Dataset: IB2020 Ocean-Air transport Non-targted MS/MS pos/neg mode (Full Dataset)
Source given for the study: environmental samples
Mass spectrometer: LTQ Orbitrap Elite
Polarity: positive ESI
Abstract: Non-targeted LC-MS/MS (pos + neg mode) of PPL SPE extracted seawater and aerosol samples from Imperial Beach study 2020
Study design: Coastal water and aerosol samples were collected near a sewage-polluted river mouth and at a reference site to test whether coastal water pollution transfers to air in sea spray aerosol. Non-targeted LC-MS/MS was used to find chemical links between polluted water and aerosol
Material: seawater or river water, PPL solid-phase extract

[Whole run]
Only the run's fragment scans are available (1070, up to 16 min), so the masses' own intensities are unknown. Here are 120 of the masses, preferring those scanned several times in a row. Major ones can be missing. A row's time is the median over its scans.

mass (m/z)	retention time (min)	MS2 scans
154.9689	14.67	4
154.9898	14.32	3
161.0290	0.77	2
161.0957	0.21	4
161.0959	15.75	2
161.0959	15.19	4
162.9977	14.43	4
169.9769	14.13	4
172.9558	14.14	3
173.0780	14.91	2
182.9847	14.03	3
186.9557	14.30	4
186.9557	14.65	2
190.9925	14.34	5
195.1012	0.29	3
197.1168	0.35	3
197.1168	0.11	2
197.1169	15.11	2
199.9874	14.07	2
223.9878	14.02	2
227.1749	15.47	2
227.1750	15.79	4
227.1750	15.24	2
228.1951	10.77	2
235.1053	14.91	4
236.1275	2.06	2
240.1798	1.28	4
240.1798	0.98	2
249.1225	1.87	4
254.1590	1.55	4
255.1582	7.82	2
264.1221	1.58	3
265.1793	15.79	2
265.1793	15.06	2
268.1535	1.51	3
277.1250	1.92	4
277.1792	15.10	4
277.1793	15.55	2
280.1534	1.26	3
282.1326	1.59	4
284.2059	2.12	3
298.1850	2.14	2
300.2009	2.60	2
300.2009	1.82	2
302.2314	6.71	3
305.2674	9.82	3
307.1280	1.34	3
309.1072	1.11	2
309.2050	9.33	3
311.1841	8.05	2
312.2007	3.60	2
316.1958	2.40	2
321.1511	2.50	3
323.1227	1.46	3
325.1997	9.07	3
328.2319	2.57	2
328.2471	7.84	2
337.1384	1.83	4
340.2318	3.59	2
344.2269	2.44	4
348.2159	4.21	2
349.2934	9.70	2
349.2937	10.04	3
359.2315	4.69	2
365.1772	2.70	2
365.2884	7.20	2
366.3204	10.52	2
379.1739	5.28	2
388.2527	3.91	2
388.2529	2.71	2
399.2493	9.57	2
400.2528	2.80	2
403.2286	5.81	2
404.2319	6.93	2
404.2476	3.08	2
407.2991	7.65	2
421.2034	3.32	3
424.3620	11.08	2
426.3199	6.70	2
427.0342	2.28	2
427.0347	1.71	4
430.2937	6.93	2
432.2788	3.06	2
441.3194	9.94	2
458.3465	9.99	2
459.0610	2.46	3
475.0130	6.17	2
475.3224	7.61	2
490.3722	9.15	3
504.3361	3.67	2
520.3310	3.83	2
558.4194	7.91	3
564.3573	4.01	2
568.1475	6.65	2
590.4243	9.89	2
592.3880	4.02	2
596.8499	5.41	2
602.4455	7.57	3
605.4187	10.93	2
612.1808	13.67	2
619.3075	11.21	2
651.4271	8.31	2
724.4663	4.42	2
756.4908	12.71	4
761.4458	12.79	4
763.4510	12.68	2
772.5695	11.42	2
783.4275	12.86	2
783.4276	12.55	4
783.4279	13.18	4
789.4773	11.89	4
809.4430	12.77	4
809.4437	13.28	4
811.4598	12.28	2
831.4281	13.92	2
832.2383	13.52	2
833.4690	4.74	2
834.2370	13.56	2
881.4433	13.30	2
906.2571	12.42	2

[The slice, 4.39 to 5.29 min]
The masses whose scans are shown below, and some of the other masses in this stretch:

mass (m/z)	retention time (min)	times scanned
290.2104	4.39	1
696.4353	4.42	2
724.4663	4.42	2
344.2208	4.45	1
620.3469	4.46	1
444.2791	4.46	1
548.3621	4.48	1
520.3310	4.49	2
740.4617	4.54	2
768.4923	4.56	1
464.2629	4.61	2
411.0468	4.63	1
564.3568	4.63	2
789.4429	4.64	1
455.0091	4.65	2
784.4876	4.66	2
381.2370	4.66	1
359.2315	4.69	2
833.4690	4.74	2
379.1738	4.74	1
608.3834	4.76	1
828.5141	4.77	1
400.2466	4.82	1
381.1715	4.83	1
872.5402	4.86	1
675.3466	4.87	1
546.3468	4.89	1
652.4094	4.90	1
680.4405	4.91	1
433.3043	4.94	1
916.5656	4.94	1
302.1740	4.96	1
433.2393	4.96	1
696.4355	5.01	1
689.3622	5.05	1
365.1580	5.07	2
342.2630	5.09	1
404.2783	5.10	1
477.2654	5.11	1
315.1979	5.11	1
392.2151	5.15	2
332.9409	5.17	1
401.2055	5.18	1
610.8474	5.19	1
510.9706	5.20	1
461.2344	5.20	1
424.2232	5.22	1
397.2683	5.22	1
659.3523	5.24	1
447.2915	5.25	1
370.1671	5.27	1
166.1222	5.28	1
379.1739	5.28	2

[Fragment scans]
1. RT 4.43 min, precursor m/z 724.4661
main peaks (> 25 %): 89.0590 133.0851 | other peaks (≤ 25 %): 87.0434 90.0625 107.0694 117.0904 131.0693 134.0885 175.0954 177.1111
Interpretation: Ion formula probably C32H70NO16+. Estimated probability 0.59.
Candidates for C32H66O16 [M+NH4]+, with the chance of each:
  0.11 OCCOCCOCCOCCOCCOCCOCCOCCCCOCCOCCOCCOCCOCCOCCOCCO (in silico)
  0.04 CCOCCOCCOCCOCCOCCOCCOCCOCCOCCOCCOCCOCCOCCOCCOCCO
  0.85 none of these
Fragment ions:
  177.1111: C8H17O4+
  133.0851: C6H13O3+
  131.0693: C6H11O3+
  107.0694: C4H11O3+
  89.0590: C4H9O2+
  87.0434: C4H7O2+

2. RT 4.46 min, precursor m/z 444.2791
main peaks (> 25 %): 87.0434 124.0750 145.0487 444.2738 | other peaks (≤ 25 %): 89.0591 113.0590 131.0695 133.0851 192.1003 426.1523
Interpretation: By mass alone: 145.0487 C6H9O4+, 133.0851 C6H13O3+, 131.0695 C6H11O3+, 124.0750 C7H10NO+, 113.0590 C6H9O2+, 89.0591 C4H9O2+, 87.0434 C4H7O2+. Often a marker: 133.0851 (polyethylene glycol unit), 89.0591 (polyethylene glycol unit); isomers are possible.

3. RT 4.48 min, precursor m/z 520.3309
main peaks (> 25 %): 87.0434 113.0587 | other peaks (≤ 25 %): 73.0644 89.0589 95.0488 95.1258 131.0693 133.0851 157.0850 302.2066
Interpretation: Tentatively undecaethylene glycol, OCCOCCOCCOCCOCCOCCOCCOCCOCCOCCOCCO (C22H46O12, [M+NH4]+). Estimated probability 0.68. Likely class: Organooxygen compounds.
Candidates for C22H46O12 [M+NH4]+, with the chance of each:
  0.68 undecaethylene glycol, OCCOCCOCCOCCOCCOCCOCCOCCOCCOCCOCCO
  0.32 none of these
Fragment ions:
  157.0850: C8H13O3+
  133.0851: C6H13O3+
  131.0693: C6H11O3+
  113.0587: C6H9O2+
  95.0488: C6H7O+
  89.0589: C4H9O2+
  87.0434: C4H7O2+
  73.0644: C4H9O+

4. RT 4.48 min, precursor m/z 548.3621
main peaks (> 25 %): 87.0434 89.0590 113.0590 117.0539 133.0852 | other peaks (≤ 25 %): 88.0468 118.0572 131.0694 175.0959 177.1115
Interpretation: C24H54NO12+; most likely C24H50O12 as [M+NH4]+. No structure assigned. Estimated probability 0.90.
Fragment ions:
  177.1115: C8H17O4+
  175.0959: C8H15O4+
  133.0852: C6H13O3+
  131.0694: C6H11O3+
  117.0539: C5H9O3+
  113.0590: C6H9O2+
  89.0590: C4H9O2+
  87.0434: C4H7O2+

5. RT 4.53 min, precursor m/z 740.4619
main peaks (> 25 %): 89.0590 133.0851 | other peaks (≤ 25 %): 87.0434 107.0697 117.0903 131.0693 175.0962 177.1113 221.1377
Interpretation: [M+NH4]+ of C32H66O17, probably HO-PEG16-OH, OCCOCCOCCOCCOCCOCCOCCOCCOCCOCCOCCOCCOCCOCCOCCOCCO. Estimated probability 0.84. Likely class: Organooxygen compounds.
Candidates for C32H66O17 [M+NH4]+, with the chance of each:
  0.84 HO-PEG16-OH, OCCOCCOCCOCCOCCOCCOCCOCCOCCOCCOCCOCCOCCOCCOCCOCCO
  0.16 none of these
Fragment ions:
  177.1113: C8H17O4+ (*CCOCCOCCOCCO)
  133.0851: C6H13O3+ (*CCOCCOCCO)
  131.0693: C6H11O3+
  89.0590: C4H9O2+ (*CCOCCO)
  87.0434: C4H7O2+

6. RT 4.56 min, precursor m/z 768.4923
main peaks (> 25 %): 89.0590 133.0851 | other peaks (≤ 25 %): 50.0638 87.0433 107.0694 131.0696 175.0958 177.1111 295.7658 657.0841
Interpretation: C34H74NO17+; most likely C34H70O17 as [M+NH4]+. No structure assigned. Estimated probability 0.89. Likely class: Organooxygen compounds.
Candidates for C34H70O17 [M+NH4]+, with the chance of each:
  0.07 CCC(CO)(COCCOCCOCCOCCOCCOCCOCCO)COCCOCCOCCOCCOCCOCCOCCO (in silico)
  0.04 CCC(COCCOCCOCCOCCO)(COCCOCCOCCOCCOCCO)COCCOCCOCCOCCOCCO (in silico)
  0.89 none of these
Fragment ions:
  177.1111: C8H17O4+
  175.0958: C8H15O4+
  133.0851: C6H13O3+
  131.0696: C6H11O3+
  107.0694: C4H11O3+
  89.0590: C4H9O2+
  87.0433: C4H7O2+

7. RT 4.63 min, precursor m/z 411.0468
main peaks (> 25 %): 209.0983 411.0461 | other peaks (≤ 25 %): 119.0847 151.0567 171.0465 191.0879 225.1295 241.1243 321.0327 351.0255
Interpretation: Tentative formulas, best first: C16H20BrN4O2S+ 0.72. If right, neutral C16H19BrN4O2S, [M+H]+. Under C16H20BrN4O2S+: fragments: 351.0255 C14H16BrN4S+, 321.0327 C13H14BrN4O+, 209.0983 C12H17OS+, 191.0879 C12H15S+, 171.0465 C8H11O2S+, 151.0567 C9H11S+, 119.0847 C9H11+. Mass differences fit C2H4O2 to 351.0255.

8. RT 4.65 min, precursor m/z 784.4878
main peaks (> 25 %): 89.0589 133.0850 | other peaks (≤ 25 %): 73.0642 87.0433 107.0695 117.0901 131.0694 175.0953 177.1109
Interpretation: [M+NH4]+ of C34H70O18, probably HO-PEG17-OH, OCCOCCOCCOCCOCCOCCOCCOCCOCCOCCOCCOCCOCCOCCOCCOCCOCCO. Estimated probability 0.87. Likely class: Organooxygen compounds.
Candidates for C34H70O18 [M+NH4]+, with the chance of each:
  0.87 HO-PEG17-OH, OCCOCCOCCOCCOCCOCCOCCOCCOCCOCCOCCOCCOCCOCCOCCOCCOCCO
  0.13 none of these
Fragment ions:
  177.1109: C8H17O4+ (*CCOCCOCCOCCO)
  133.0850: C6H13O3+ (*CCOCCOCCO)
  131.0694: C6H11O3+
  107.0695: C4H11O3+ (*OCCOCCO)
  89.0589: C4H9O2+ (*CCOCCO)
  87.0433: C4H7O2+

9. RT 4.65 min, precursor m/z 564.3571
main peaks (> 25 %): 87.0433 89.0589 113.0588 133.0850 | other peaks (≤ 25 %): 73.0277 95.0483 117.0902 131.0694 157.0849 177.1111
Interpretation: [M+NH4]+ of C24H50O13, probably dodecaethylene glycol, OCCOCCOCCOCCOCCOCCOCCOCCOCCOCCOCCOCCO. Estimated probability 0.86. Likely class: Organooxygen compounds.
Candidates for C24H50O13 [M+NH4]+, with the chance of each:
  0.86 dodecaethylene glycol, OCCOCCOCCOCCOCCOCCOCCOCCOCCOCCOCCOCCO
  0.14 none of these
Fragment ions:
  177.1111: C8H17O4+ (*CCOCCOCCOCCO)
  157.0849: C8H13O3+
  133.0850: C6H13O3+ (*CCOCCOCCO)
  131.0694: C6H11O3+
  117.0902: C6H13O2+
  113.0588: C6H9O2+
  95.0483: C6H7O+
  89.0589: C4H9O2+ (*CCOCCO)
  87.0433: C4H7O2+
  73.0277: C3H5O2+

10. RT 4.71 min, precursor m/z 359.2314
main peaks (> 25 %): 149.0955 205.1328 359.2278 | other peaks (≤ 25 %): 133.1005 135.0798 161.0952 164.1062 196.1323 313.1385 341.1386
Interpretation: Tentative formulas, best first: C21H31N2O3+ 0.75. If right, neutral C21H30N2O3, [M+H]+. Under C21H31N2O3+: fragments: 205.1328 C12H17N2O+, 196.1323 C11H18NO2+, 164.1062 C10H14NO+, 161.0952 C11H13O+, 149.0955 C10H13O+, 135.0798 C9H11O+, 133.1005 C10H13+.

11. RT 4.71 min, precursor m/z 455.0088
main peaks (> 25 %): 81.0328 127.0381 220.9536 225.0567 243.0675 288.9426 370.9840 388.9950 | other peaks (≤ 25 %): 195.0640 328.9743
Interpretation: By mass alone: 127.0381 C6H7O3+, 81.0328 C5H5O+.

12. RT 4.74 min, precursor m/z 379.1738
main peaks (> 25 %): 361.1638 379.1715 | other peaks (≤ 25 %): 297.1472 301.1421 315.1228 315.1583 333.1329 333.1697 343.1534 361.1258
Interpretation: C20H27O7+; most likely C20H26O7 as [M+H]+. No structure assigned.

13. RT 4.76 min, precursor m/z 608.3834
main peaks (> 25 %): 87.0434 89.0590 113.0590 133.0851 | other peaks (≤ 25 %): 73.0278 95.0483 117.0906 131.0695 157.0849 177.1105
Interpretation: [M+NH4]+ of C26H54O14, probably HO-PEG13-OH, OCCOCCOCCOCCOCCOCCOCCOCCOCCOCCOCCOCCOCCO. Estimated probability 0.79.
Candidates for C26H54O14 [M+NH4]+, with the chance of each:
  0.79 HO-PEG13-OH, OCCOCCOCCOCCOCCOCCOCCOCCOCCOCCOCCOCCOCCO
  0.21 none of these
Fragment ions:
  177.1105: C8H17O4+ (*CCOCCOCCOCCO)
  157.0849: C8H13O3+
  133.0851: C6H13O3+ (*CCOCCOCCO)
  131.0695: C6H11O3+
  117.0906: C6H13O2+
  113.0590: C6H9O2+
  95.0483: C6H7O+
  89.0590: C4H9O2+ (*CCOCCO)
  87.0434: C4H7O2+
  73.0278: C3H5O2+

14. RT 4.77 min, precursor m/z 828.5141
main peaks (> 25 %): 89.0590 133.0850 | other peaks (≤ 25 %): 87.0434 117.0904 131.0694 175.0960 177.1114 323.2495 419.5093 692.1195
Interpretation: Tentatively OCCOCCOCCOCCOCCOCCOCCOCCOCCOCCOCCOCCOCCOCCOCCOCCOCCOCCO (C36H74O19, [M+NH4]+). Estimated probability 0.69. Likely class: Organooxygen compounds.
Candidates for C36H74O19 [M+NH4]+, with the chance of each:
  0.69 OCCOCCOCCOCCOCCOCCOCCOCCOCCOCCOCCOCCOCCOCCOCCOCCOCCOCCO
  0.31 none of these
Fragment ions:
  177.1114: C8H17O4+
  175.0960: C8H15O4+
  133.0850: C6H13O3+
  131.0694: C6H11O3+
  89.0590: C4H9O2+
  87.0434: C4H7O2+

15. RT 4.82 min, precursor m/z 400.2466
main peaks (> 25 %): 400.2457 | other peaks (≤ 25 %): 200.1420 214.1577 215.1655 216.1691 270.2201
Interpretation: Tentative formulas, best first: C24H34NO4+ 0.74. Under C24H34NO4+: assigned product ions: 270.2201 C19H28N+, 214.1577 C15H20N+, 200.1420 C14H18N+.

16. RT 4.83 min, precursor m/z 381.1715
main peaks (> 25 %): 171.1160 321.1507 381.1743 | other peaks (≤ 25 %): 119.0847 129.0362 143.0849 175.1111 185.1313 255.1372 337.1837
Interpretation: Tentative formulas, best first: C20H29O5S+ 0.75. Under C20H29O5S+: assigned product ions: 321.1507 C18H25O3S+, 255.1372 C17H19O2+, 185.1313 C14H17+, 175.1111 C12H15O+, 171.1160 C13H15+, 143.0849 C11H11+, 129.0362 C6H9OS+, 119.0847 C9H11+. Mass differences fit C2H4O2 to 321.1507.

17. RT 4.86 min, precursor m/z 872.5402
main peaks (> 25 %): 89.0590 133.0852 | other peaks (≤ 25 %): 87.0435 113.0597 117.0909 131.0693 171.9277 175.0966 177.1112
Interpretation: [M+NH4]+ of C38H78O20, probably OCCOCCOCCOCCOCCOCCOCCOCCOCCOCCOCCOCCOCCOCCOCCOCCOCCOCCOCCO. Estimated probability 0.73. Likely class: Organooxygen compounds.
Candidates for C38H78O20 [M+NH4]+, with the chance of each:
  0.73 OCCOCCOCCOCCOCCOCCOCCOCCOCCOCCOCCOCCOCCOCCOCCOCCOCCOCCOCCO
  0.27 none of these
Fragment ions:
  177.1112: C8H17O4+ (*CCOCCOCCOCCO)
  133.0852: C6H13O3+ (*CCOCCOCCO)
  131.0693: C6H11O3+
  89.0590: C4H9O2+ (*CCOCCO)
  87.0435: C4H7O2+

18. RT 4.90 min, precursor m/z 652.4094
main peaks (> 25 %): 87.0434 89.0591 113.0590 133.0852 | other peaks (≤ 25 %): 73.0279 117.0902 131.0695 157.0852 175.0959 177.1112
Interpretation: Tentatively HO-PEG14-OH, OCCOCCOCCOCCOCCOCCOCCOCCOCCOCCOCCOCCOCCOCCO (C28H58O15, [M+NH4]+). Estimated probability 0.69. Likely class: Organooxygen compounds.
Candidates for C28H58O15 [M+NH4]+, with the chance of each:
  0.69 HO-PEG14-OH, OCCOCCOCCOCCOCCOCCOCCOCCOCCOCCOCCOCCOCCOCCO
  0.31 none of these
Fragment ions:
  177.1112: C8H17O4+
  175.0959: C8H15O4+
  157.0852: C8H13O3+
  133.0852: C6H13O3+
  131.0695: C6H11O3+
  117.0902: C6H13O2+
  113.0590: C6H9O2+
  89.0591: C4H9O2+
  87.0434: C4H7O2+
  73.0279: C3H5O2+

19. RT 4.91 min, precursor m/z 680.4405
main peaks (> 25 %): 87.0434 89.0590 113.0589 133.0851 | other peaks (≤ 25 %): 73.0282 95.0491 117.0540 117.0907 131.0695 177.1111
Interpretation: [M+NH4]+ of C30H62O15; a weak lead is OCCOCCOCCOCCOCCOCCOCCCCOCCOCCOCCOCCOCCOCCOCCO or something close to it. Estimated probability 0.51. Likely class: Organooxygen compounds.
Fragment ions:
  177.1111: C8H17O4+
  133.0851: C6H13O3+
  131.0695: C6H11O3+
  117.0907: C6H13O2+
  117.0540: C5H9O3+
  113.0589: C6H9O2+
  95.0491: C6H7O+
  89.0590: C4H9O2+
  87.0434: C4H7O2+
  73.0282: C3H5O2+

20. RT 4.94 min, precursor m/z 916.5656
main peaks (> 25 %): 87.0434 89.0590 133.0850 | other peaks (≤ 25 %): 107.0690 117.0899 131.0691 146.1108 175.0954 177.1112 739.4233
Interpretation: [M+NH4]+ of C40H82O21, probably OCCOCCOCCOCCOCCOCCOCCOCCOCCOCCOCCOCCOCCOCCOCCOCCOCCOCCOCCOCCO. Estimated probability 0.76. Likely class: Organooxygen compounds.
Candidates for C40H82O21 [M+NH4]+, with the chance of each:
  0.76 OCCOCCOCCOCCOCCOCCOCCOCCOCCOCCOCCOCCOCCOCCOCCOCCOCCOCCOCCOCCO
  0.24 none of these
Fragment ions:
  177.1112: C8H17O4+ (*CCOCCOCCOCCO)
  175.0954: C8H15O4+
  133.0850: C6H13O3+ (*CCOCCOCCO)
  131.0691: C6H11O3+
  117.0899: C6H13O2+
  107.0690: C4H11O3+ (*OCCOCCO)
  89.0590: C4H9O2+ (*CCOCCO)
  87.0434: C4H7O2+

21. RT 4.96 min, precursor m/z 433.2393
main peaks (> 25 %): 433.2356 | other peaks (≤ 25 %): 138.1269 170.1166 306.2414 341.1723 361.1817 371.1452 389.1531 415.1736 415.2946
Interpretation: By mass alone: 170.1166 C9H16NO2+, 138.1269 C9H16N+.

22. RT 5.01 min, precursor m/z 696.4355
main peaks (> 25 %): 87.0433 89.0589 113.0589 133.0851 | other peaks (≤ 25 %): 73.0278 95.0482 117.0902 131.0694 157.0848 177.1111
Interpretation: Tentatively HO-PEG15-OH, OCCOCCOCCOCCOCCOCCOCCOCCOCCOCCOCCOCCOCCOCCOCCO (C30H62O16, [M+NH4]+). Estimated probability 0.54.
Candidates for C30H62O16 [M+NH4]+, with the chance of each:
  0.54 HO-PEG15-OH, OCCOCCOCCOCCOCCOCCOCCOCCOCCOCCOCCOCCOCCOCCOCCO
  0.03 COC(COCCOCCOCCOCCOCCOCCOCCOCCOCCOCCOCCOCCOCCO)OC (in silico)
  0.43 none of these
Fragment ions:
  177.1111: C8H17O4+
  157.0848: C8H13O3+
  133.0851: C6H13O3+
  131.0694: C6H11O3+
  117.0902: C6H13O2+
  113.0589: C6H9O2+
  95.0482: C6H7O+
  89.0589: C4H9O2+
  87.0433: C4H7O2+
  73.0278: C3H5O2+

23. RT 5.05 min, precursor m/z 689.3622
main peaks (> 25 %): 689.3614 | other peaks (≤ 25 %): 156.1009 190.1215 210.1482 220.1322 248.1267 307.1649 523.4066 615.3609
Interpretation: Mass differences fit C2H2O3 to 615.3609. By mass alone: 156.1009 C8H14NO2+.

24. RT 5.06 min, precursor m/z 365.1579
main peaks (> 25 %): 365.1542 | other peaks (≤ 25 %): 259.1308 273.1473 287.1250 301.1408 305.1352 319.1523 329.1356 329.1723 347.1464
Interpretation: Tentative formulas, best first: C19H25O7+ 0.95. If right, neutral C19H24O7, [M+H]+. Under C19H25O7+: fragment formulas: 347.1464 C19H23O6+, 329.1356 C19H21O5+, 319.1523 C18H23O5+, 301.1408 C18H21O4+, 273.1473 C17H21O3+, 259.1308 C16H19O3+. Mass differences fit H2O to 347.1464, 2 H2O to 329.1356, CH2O2 to 319.1523, CH2O2 + H2O to 301.1408.

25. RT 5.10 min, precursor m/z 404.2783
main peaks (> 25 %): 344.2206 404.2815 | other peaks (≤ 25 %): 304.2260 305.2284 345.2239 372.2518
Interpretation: Tentative formulas, best first: C24H38NO4+ 0.82. If right, neutral C24H37NO4, [M+H]+. Under C24H38NO4+: fragments: 344.2206 C21H30NO3+, 304.2260 C19H30NO2+.

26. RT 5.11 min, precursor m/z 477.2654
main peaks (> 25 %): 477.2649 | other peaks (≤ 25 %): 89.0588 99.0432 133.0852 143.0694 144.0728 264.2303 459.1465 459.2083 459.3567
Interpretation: The ion is C21H42NaO10+. Another ion of the same compound would help confirm this.

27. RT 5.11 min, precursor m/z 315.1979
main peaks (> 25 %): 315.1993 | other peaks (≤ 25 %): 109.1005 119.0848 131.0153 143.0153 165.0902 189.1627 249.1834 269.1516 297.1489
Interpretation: By mass alone: 109.1005 C8H13+.

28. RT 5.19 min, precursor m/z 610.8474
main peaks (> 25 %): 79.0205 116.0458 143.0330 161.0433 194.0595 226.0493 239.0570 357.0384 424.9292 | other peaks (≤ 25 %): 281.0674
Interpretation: By mass alone: 161.0433 C6H9O5+, 143.0330 C6H7O4+.

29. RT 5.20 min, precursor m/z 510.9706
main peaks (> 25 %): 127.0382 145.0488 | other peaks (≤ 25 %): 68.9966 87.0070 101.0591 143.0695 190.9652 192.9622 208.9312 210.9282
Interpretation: By mass alone: 145.0488 C6H9O4+, 127.0382 C6H7O3+.

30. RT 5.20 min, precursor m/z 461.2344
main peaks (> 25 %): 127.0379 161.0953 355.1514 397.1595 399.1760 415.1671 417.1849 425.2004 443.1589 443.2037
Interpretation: The ion is C20H38NaO10+. Another ion of the same compound would help confirm this.

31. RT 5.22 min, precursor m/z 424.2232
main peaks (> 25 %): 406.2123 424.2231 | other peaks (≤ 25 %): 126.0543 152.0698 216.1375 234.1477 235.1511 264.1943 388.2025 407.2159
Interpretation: C23H35ClNO4+; most likely C23H34ClNO4 as [M+H]+. No structure assigned. Estimated probability 0.88.
Fragment ions:
  424.2231: C23H35ClNO4+ precursor
  406.2123: C23H33ClNO3+ (H2O lost)
  388.2025: C23H31ClNO2+ (2 H2O lost)
  234.1477: C14H20NO2+
  152.0698: C8H10NO2+

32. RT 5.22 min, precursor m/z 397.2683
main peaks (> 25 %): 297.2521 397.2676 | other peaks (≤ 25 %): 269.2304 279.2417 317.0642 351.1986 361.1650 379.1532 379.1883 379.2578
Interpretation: Ion formula probably C21H37N2O5+. A better scan would help confirm this. Estimated probability 0.82.
Fragment ions:
  397.2676: C21H37N2O5+ precursor
  379.2578: C21H35N2O4+ (H2O lost)
  297.2521: C17H33N2O2+
  279.2417: C17H31N2O+

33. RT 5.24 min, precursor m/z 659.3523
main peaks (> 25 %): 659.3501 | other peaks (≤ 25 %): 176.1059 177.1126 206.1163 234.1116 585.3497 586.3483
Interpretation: Tentative formulas, best first: C35H51N2O10+ 0.18. Mass differences fit C2H2O3 to 585.3497.

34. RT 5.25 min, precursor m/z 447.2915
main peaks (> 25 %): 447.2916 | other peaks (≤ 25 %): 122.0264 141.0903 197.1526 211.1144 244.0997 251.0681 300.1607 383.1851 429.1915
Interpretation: By mass alone: 141.0903 C8H13O2+.

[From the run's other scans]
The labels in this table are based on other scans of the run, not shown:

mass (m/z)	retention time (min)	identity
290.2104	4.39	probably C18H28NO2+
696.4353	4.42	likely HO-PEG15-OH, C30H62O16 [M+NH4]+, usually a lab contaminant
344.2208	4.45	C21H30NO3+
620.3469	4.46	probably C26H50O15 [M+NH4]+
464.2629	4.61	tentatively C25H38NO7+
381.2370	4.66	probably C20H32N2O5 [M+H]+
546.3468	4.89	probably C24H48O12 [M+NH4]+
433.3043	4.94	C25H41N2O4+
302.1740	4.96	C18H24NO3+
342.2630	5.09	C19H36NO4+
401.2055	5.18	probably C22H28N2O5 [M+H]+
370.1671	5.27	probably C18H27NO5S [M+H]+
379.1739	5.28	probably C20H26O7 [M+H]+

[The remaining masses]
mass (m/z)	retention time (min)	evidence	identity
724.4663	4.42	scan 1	tentatively C32H70NO16+, in a PEG-type series, so probably a contaminant
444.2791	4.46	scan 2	unassigned
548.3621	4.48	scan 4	probably C24H50O12 [M+NH4]+, in a PEG-type series, so probably a contaminant
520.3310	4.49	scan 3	tentatively undecaethylene glycol, C22H46O12 [M+NH4]+, usually a lab contaminant
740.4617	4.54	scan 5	likely HO-PEG16-OH, C32H66O17 [M+NH4]+, usually a lab contaminant
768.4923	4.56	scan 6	probably C34H70O17 [M+NH4]+, in a PEG-type series, so probably a contaminant
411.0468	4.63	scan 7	unassigned
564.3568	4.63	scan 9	likely dodecaethylene glycol, C24H50O13 [M+NH4]+, usually a lab contaminant
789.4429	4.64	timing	probably [M+Na]+ of the molecule that gives 784.4876 (likely HO-PEG17-OH), usually a lab contaminant
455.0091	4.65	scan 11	unassigned
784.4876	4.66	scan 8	likely HO-PEG17-OH, C34H70O18 [M+NH4]+, usually a lab contaminant
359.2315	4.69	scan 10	unassigned
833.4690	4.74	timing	probably [M+Na]+ of the molecule that gives 828.5141 (C36H74O19), usually a lab contaminant
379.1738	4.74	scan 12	probably C20H26O7 [M+H]+
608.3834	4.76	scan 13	likely HO-PEG13-OH, C26H54O14 [M+NH4]+, usually a lab contaminant
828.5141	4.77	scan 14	tentatively OCCOCCOCCOCCOCCOCCOCCOCCOCCOCCOCCOCCOCCOCCOCCOCCOCCOCCO, C36H74O19 [M+NH4]+, usually a lab contaminant
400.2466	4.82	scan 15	unassigned
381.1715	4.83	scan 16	unassigned
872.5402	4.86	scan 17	likely OCCOCCOCCOCCOCCOCCOCCOCCOCCOCCOCCOCCOCCOCCOCCOCCOCCOCCOCCO, C38H78O20 [M+NH4]+, usually a lab contaminant
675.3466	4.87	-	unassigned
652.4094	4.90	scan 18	tentatively HO-PEG14-OH, C28H58O15 [M+NH4]+, usually a lab contaminant
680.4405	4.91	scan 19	tentatively OCCOCCOCCOCCOCCOCCOCCCCOCCOCCOCCOCCOCCOCCOCCO or an isomer, C30H62O15 [M+NH4]+, usually a lab contaminant
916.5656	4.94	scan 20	likely OCCOCCOCCOCCOCCOCCOCCOCCOCCOCCOCCOCCOCCOCCOCCOCCOCCOCCOCCOCCO, C40H82O21 [M+NH4]+, usually a lab contaminant
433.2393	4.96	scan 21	unassigned
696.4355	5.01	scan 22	tentatively HO-PEG15-OH, C30H62O16 [M+NH4]+, usually a lab contaminant
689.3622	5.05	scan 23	unassigned
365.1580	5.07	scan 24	unassigned
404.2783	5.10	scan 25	unassigned
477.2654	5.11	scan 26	probably C21H42NaO10+
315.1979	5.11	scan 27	unassigned
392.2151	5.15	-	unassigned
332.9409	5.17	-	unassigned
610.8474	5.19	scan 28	unassigned
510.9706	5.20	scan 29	unassigned
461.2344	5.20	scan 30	probably C20H38NaO10+
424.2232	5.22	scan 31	probably C23H34ClNO4 [M+H]+
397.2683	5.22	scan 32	tentatively C21H37N2O5+
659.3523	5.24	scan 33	unassigned
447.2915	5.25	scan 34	unassigned
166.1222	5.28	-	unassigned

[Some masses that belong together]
- At 4.66 min, 2 masses probably come from one molecule, likely HO-PEG17-OH (C34H70O18), usually a lab contaminant: 784.4876 [M+NH4]+ and 789.4429 [M+Na]+.
- At 4.77 min, 2 masses probably come from one molecule, tentatively OCCOCCOCCOCCOCCOCCOCCOCCOCCOCCOCCOCCOCCOCCOCCOCCOCCOCCO (C36H74O19), usually a lab contaminant: 828.5141 [M+NH4]+ and 833.4690 [M+Na]+.